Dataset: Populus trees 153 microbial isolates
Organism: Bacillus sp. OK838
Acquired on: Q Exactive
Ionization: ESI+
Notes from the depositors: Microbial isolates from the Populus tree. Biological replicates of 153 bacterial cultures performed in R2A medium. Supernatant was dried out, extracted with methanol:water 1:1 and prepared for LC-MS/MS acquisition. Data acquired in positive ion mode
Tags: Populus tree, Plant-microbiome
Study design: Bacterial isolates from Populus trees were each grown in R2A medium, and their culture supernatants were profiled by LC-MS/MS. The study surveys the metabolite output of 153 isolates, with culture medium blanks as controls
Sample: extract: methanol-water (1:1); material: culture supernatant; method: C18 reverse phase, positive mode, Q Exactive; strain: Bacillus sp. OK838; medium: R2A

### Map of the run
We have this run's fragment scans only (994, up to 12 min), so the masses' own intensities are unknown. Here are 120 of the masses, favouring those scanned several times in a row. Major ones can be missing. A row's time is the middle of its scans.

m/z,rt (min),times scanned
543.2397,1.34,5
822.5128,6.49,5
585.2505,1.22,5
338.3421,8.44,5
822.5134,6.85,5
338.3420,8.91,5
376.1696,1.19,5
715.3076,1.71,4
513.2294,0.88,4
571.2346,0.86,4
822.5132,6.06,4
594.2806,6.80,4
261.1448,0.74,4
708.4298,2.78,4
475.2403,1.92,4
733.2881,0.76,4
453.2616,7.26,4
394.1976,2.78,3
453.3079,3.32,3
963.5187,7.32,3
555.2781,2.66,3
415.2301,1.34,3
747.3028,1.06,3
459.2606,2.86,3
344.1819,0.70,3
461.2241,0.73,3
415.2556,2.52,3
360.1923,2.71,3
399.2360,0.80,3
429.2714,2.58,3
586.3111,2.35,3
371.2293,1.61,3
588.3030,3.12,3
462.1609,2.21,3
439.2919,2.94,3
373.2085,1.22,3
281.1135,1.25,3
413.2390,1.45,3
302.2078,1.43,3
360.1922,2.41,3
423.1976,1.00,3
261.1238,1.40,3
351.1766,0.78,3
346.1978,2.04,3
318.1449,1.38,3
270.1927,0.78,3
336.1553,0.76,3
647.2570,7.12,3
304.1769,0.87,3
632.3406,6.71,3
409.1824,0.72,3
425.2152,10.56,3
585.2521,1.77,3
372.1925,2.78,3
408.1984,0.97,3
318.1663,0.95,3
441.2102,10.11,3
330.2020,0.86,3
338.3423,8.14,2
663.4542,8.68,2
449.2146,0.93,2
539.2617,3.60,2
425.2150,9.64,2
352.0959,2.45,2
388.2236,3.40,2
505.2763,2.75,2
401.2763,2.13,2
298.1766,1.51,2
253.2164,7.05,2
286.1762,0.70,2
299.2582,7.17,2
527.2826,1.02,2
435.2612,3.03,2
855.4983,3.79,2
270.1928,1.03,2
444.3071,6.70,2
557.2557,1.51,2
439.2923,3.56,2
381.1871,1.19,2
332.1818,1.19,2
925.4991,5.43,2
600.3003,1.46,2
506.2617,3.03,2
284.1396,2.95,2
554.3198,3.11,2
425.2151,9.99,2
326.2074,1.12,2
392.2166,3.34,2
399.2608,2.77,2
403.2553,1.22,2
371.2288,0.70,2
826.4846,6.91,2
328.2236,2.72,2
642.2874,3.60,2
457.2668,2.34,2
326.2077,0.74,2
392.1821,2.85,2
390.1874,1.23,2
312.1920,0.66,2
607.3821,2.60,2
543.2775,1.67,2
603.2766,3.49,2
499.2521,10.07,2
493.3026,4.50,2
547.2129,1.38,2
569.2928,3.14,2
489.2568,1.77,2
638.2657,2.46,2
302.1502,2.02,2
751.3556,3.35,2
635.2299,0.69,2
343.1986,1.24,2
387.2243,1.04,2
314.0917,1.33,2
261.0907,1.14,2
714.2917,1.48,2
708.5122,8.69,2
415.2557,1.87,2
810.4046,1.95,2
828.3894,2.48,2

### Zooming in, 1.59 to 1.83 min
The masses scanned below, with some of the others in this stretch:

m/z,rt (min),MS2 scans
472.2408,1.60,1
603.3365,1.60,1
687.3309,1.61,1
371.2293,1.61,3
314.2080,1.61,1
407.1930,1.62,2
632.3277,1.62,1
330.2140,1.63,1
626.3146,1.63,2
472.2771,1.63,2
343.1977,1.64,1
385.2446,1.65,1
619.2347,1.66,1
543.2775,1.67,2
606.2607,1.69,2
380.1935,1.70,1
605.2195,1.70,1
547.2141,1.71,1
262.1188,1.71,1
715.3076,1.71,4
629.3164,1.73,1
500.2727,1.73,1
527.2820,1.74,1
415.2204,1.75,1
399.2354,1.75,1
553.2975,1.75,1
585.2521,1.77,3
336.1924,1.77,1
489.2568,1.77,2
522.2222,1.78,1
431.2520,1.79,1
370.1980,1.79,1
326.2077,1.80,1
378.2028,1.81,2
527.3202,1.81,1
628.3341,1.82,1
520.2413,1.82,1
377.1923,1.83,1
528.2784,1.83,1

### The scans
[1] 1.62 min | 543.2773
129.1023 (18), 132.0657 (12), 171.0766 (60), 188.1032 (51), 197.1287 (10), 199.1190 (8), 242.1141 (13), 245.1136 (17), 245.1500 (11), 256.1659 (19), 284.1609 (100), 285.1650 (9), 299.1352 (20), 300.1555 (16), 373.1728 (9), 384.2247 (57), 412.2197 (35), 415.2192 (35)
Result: Assigned ions: 284.1609 C13H22N3O4+, 171.0766 C7H11N2O3+. Ion C23H39N6O9+, likely [M+H]+ of C23H38N6O9; structure open.

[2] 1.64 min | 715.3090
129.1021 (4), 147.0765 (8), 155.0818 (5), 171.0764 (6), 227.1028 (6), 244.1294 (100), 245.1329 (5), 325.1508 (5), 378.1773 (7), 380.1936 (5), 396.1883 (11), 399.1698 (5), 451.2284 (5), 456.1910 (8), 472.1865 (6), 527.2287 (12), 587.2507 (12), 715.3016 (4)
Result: Ion C29H47N8O11S+, likely [M+H]+ of C29H46N8O11S; structure open. This scan alone may not settle the call.

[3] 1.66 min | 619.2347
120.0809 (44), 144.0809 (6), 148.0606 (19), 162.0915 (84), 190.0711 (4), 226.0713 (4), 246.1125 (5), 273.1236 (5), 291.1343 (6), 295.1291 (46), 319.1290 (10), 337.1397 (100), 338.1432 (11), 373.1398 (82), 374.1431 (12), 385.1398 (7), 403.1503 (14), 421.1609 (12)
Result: Neutral losses: C12H20O10 to 295.1291. Small ions: 148.0606 C5H10NO4+, 144.0809 C10H10N+. Formula: undetermined. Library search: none.

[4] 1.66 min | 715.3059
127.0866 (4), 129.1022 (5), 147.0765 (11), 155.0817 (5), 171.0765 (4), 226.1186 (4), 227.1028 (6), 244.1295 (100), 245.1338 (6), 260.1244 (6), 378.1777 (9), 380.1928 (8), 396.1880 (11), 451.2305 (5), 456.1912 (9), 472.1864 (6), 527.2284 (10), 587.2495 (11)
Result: Ion C29H47N8O11S+, likely [M+H]+ of C29H46N8O11S; structure open. This scan alone may not settle the call.

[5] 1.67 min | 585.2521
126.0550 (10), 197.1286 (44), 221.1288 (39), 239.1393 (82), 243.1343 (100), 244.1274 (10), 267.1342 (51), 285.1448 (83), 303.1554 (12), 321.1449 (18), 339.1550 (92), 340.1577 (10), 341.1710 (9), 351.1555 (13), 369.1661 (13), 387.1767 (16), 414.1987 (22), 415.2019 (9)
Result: Small ions: 126.0550 C6H8NO2+. Formula: undetermined. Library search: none.

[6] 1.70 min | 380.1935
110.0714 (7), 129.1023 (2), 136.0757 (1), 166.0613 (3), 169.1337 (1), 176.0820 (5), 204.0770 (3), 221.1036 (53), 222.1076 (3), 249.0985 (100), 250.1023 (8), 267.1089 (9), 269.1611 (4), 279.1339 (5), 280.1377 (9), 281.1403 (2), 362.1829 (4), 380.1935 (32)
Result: Peaks explained: 267.1089 C11H15N4O4+, 249.0985 C11H13N4O3+, 221.1036 C10H13N4O2+, 110.0714 C5H8N3+. Ion C17H26N5O5+, likely [M+H]+ of C17H25N5O5; structure open. Class: Polypeptides.

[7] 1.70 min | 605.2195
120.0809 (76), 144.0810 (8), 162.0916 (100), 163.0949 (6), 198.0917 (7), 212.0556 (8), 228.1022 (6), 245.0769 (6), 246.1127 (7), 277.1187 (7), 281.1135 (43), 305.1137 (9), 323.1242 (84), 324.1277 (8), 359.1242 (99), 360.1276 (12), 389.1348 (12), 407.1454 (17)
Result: Neutral losses: C12H20O10 to 281.1135. Small ions: 144.0810 C10H10N+. Formula: undetermined. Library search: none.

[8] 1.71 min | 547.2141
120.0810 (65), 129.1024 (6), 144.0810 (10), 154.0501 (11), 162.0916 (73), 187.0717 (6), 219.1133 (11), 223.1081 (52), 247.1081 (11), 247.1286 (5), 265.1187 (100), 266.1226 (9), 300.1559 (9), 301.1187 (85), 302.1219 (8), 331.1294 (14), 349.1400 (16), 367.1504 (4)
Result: Neutral losses: C12H20O10 to 223.1081. Small ions: 154.0501 C7H8NO3+, 144.0810 C10H10N+. Formula: undetermined. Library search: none.

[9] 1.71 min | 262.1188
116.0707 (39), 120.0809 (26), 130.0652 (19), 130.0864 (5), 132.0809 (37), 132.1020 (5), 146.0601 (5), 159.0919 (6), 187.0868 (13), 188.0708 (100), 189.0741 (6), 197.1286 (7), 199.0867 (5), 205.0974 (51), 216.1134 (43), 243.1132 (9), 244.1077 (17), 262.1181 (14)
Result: Neutral losses: H2O to 244.1077, CH2O2 to 216.1134, C2H5NO2 to 187.0868. Fragment formulas: 216.1134 C12H14N3O+, 205.0974 C11H13N2O2+, 188.0708 C11H10NO2+, 132.0809 C9H10N+, 130.0652 C9H8N+, 116.0707 C5H10NO2+. [M+H]+ of C13H15N3O3; a weak lead is Glycyl-tryptophan, NCC(=O)NC(Cc1c[nH]c2ccccc12)C(=O)O or something close to it. Class: Carboxylic acids and derivatives.

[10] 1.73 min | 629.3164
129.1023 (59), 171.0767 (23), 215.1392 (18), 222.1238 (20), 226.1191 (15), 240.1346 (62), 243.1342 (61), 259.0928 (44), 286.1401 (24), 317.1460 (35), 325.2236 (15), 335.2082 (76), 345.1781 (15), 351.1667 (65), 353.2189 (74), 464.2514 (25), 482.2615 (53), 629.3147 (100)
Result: Assigned product ions: 353.2189 C17H29N4O4+, 243.1342 C11H19N2O4+, 240.1346 C11H18N3O3+. Ion C27H45N6O11+, likely [M+H]+ of C27H44N6O11; structure open.

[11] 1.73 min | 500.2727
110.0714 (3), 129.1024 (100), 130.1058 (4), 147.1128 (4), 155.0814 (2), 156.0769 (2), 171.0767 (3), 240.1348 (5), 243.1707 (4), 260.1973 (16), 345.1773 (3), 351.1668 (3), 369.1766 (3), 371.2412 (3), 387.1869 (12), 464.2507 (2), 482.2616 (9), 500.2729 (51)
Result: Tentative composition C22H38N5O8+.

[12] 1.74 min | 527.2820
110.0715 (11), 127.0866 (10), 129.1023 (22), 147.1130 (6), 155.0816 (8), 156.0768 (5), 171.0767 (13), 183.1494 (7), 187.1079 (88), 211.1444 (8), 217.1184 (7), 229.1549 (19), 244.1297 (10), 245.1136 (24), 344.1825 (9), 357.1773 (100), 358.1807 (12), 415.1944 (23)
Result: Ion C23H39N6O8+, likely [M+H]+ of C23H38N6O8; structure open. This scan alone may not settle the call.

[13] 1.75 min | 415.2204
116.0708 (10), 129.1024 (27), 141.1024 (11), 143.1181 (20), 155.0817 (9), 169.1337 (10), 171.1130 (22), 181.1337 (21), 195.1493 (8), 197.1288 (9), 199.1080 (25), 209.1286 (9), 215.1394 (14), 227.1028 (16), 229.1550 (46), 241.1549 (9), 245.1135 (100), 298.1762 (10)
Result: Fragments: 245.1135 C10H17N2O5+, 229.1550 C11H21N2O3+, 199.1080 C9H15N2O3+. Ion C18H31N4O7+, likely [M+H]+ of C18H30N4O7; structure open. Class: Polypeptides.

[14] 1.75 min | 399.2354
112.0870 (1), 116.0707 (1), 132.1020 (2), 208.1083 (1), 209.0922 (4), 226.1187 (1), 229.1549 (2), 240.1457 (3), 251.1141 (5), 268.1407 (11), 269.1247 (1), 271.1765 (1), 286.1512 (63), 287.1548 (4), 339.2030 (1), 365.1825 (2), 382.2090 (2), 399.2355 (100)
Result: Fragment formulas: 286.1512 C11H20N5O4+, 268.1407 C11H18N5O3+, 251.1141 C11H15N4O3+, 209.0922 C10H13N2O3+. Ion C17H31N6O5+, likely [M+H]+ of C17H30N6O5; structure open.

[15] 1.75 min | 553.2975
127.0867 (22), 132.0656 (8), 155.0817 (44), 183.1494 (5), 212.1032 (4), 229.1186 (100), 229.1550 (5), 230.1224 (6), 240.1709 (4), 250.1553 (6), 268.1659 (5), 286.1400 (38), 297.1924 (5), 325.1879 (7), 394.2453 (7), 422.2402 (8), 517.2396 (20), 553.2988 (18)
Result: Fragments: 286.1400 C12H20N3O5+, 229.1186 C10H17N2O4+, 155.0817 C7H11N2O2+, 127.0867 C6H11N2O+. Ion C25H41N6O8+, likely [M+H]+ of C25H40N6O8; structure open. Class: Polypeptides.

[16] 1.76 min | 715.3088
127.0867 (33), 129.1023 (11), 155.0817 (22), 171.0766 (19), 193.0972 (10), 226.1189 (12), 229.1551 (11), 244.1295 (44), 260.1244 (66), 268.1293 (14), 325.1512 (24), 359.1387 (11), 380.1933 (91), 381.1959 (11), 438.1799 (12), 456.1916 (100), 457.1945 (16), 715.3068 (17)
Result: Fragment formulas: 260.1244 C10H18N3O5+, 244.1295 C10H18N3O4+. Ion C29H47N8O11S+, likely [M+H]+ of C29H46N8O11S; structure open.

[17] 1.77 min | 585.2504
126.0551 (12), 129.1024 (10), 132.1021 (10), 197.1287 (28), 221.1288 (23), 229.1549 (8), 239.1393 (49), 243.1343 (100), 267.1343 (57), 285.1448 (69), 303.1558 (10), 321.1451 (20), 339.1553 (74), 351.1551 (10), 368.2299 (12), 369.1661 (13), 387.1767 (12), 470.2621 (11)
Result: Small ions: 132.1021 C6H14NO2+, 126.0551 C6H8NO2+. Formula: undetermined. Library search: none.

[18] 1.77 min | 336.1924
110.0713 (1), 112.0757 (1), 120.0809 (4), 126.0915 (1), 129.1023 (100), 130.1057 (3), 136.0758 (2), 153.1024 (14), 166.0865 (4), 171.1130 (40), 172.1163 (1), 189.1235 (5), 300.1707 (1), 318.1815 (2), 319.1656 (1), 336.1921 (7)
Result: Peaks explained: 189.1235 C8H17N2O3+, 171.1130 C8H15N2O2+, 153.1024 C8H13N2O+. Ion C17H26N3O4+, likely [M+H]+ of C17H25N3O4; structure open. Class: Carboxylic acids and derivatives.
Chance of each structure for C17H25N3O4 [M+H]+:
22% CC(=O)NC(CCCCN)C(=O)NC(Cc1ccccc1)C(=O)O (in silico)
78% other

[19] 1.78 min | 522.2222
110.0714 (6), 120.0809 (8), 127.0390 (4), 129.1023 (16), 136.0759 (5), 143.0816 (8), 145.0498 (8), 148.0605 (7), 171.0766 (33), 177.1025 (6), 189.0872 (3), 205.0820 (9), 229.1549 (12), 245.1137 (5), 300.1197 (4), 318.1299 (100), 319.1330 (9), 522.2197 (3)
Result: Ion C23H32N5O9+, likely [M+H]+ of C23H31N5O9; structure open. Class: Carboxylic acids and derivatives.
Chance of each structure for C23H31N5O9 [M+H]+:
15% NCC(=O)NC(Cc1ccccc1)C(=O)N1CC(O)CC1C(=O)NCC(=O)NC(CCC(=O)O)C(=O)O (in silico)
85% other

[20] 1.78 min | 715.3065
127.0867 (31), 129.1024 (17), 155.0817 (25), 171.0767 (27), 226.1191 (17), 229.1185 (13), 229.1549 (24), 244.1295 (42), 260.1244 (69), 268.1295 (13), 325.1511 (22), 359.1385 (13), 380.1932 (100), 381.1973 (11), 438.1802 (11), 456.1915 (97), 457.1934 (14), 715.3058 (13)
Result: Assigned ions: 260.1244 C10H18N3O5+, 244.1295 C10H18N3O4+, 127.0867 C6H11N2O+. Ion C29H47N8O11S+, likely [M+H]+ of C29H46N8O11S; structure open.

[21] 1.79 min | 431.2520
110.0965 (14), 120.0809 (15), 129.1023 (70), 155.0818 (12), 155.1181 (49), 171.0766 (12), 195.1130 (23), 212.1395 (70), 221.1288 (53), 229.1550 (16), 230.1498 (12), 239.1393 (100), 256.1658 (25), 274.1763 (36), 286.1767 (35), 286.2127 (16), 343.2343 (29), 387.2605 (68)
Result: Tentative composition C19H35N4O7+. This scan alone may not settle the call.

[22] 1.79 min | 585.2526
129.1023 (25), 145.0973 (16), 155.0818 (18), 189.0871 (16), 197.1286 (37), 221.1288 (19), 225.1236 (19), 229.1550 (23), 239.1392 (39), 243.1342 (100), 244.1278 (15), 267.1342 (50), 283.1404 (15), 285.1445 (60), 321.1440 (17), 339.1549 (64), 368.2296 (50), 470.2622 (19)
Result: Small ions: 155.0818 C7H11N2O2+, 145.0973 C6H13N2O2+. Formula candidates: C24H37N6O11+ 0.09. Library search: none.

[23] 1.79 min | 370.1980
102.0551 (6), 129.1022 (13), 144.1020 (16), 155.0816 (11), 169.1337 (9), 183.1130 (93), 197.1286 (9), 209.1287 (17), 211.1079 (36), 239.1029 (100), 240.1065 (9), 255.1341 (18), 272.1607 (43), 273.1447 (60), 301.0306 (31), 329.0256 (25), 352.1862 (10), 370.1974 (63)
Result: Fragments: 273.1447 C12H21N2O5+, 272.1607 C12H22N3O4+, 239.1029 C11H15N2O4+, 183.1130 C9H15N2O2+. Ion C17H28N3O6+, likely [M+H]+ of C17H27N3O6; structure open.

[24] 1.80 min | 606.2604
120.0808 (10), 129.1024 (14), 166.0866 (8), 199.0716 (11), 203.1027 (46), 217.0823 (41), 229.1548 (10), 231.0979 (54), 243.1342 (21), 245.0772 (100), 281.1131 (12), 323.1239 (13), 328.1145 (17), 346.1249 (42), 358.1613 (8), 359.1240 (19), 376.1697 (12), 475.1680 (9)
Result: Peaks explained: 245.0772 C9H13N2O6+, 231.0979 C9H15N2O5+, 203.1027 C8H15N2O4+. Ion C24H40N5O13+, likely [M+H]+ of C24H39N5O13; structure open.

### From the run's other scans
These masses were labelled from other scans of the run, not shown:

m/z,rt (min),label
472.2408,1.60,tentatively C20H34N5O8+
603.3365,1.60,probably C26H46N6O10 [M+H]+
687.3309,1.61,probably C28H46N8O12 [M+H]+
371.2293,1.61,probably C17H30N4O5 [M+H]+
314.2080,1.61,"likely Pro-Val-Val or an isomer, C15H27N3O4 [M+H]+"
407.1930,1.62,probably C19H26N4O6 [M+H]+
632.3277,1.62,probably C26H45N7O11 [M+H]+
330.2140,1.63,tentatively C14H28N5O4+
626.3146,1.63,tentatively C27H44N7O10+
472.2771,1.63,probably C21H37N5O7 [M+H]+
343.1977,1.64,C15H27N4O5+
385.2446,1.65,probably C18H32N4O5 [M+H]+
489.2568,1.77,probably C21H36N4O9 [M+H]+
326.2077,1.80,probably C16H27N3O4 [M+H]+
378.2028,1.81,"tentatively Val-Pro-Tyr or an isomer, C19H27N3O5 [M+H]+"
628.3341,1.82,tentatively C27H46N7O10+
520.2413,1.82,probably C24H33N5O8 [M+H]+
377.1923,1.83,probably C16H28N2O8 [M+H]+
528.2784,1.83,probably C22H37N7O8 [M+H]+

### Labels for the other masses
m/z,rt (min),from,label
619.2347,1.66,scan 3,no label
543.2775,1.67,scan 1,probably C23H38N6O9 [M+H]+
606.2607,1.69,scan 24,probably C24H39N5O13 [M+H]+
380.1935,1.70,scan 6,probably C17H25N5O5 [M+H]+
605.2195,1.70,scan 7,no label
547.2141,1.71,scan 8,no label
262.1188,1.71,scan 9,"tentatively Glycyl-tryptophan or an isomer, C13H15N3O3 [M+H]+"
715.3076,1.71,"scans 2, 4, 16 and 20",probably C29H46N8O11S [M+H]+
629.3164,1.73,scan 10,probably C27H44N6O11 [M+H]+
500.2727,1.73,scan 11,tentatively C22H38N5O8+
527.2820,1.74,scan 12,probably C23H38N6O8 [M+H]+
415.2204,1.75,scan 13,probably C18H30N4O7 [M+H]+
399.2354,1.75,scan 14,probably C17H30N6O5 [M+H]+
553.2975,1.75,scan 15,probably C25H40N6O8 [M+H]+
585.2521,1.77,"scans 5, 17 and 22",no label
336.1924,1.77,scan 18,probably C17H25N3O4 [M+H]+
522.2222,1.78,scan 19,probably C23H31N5O9 [M+H]+
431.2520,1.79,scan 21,tentatively C19H35N4O7+
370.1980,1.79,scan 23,probably C17H27N3O6 [M+H]+
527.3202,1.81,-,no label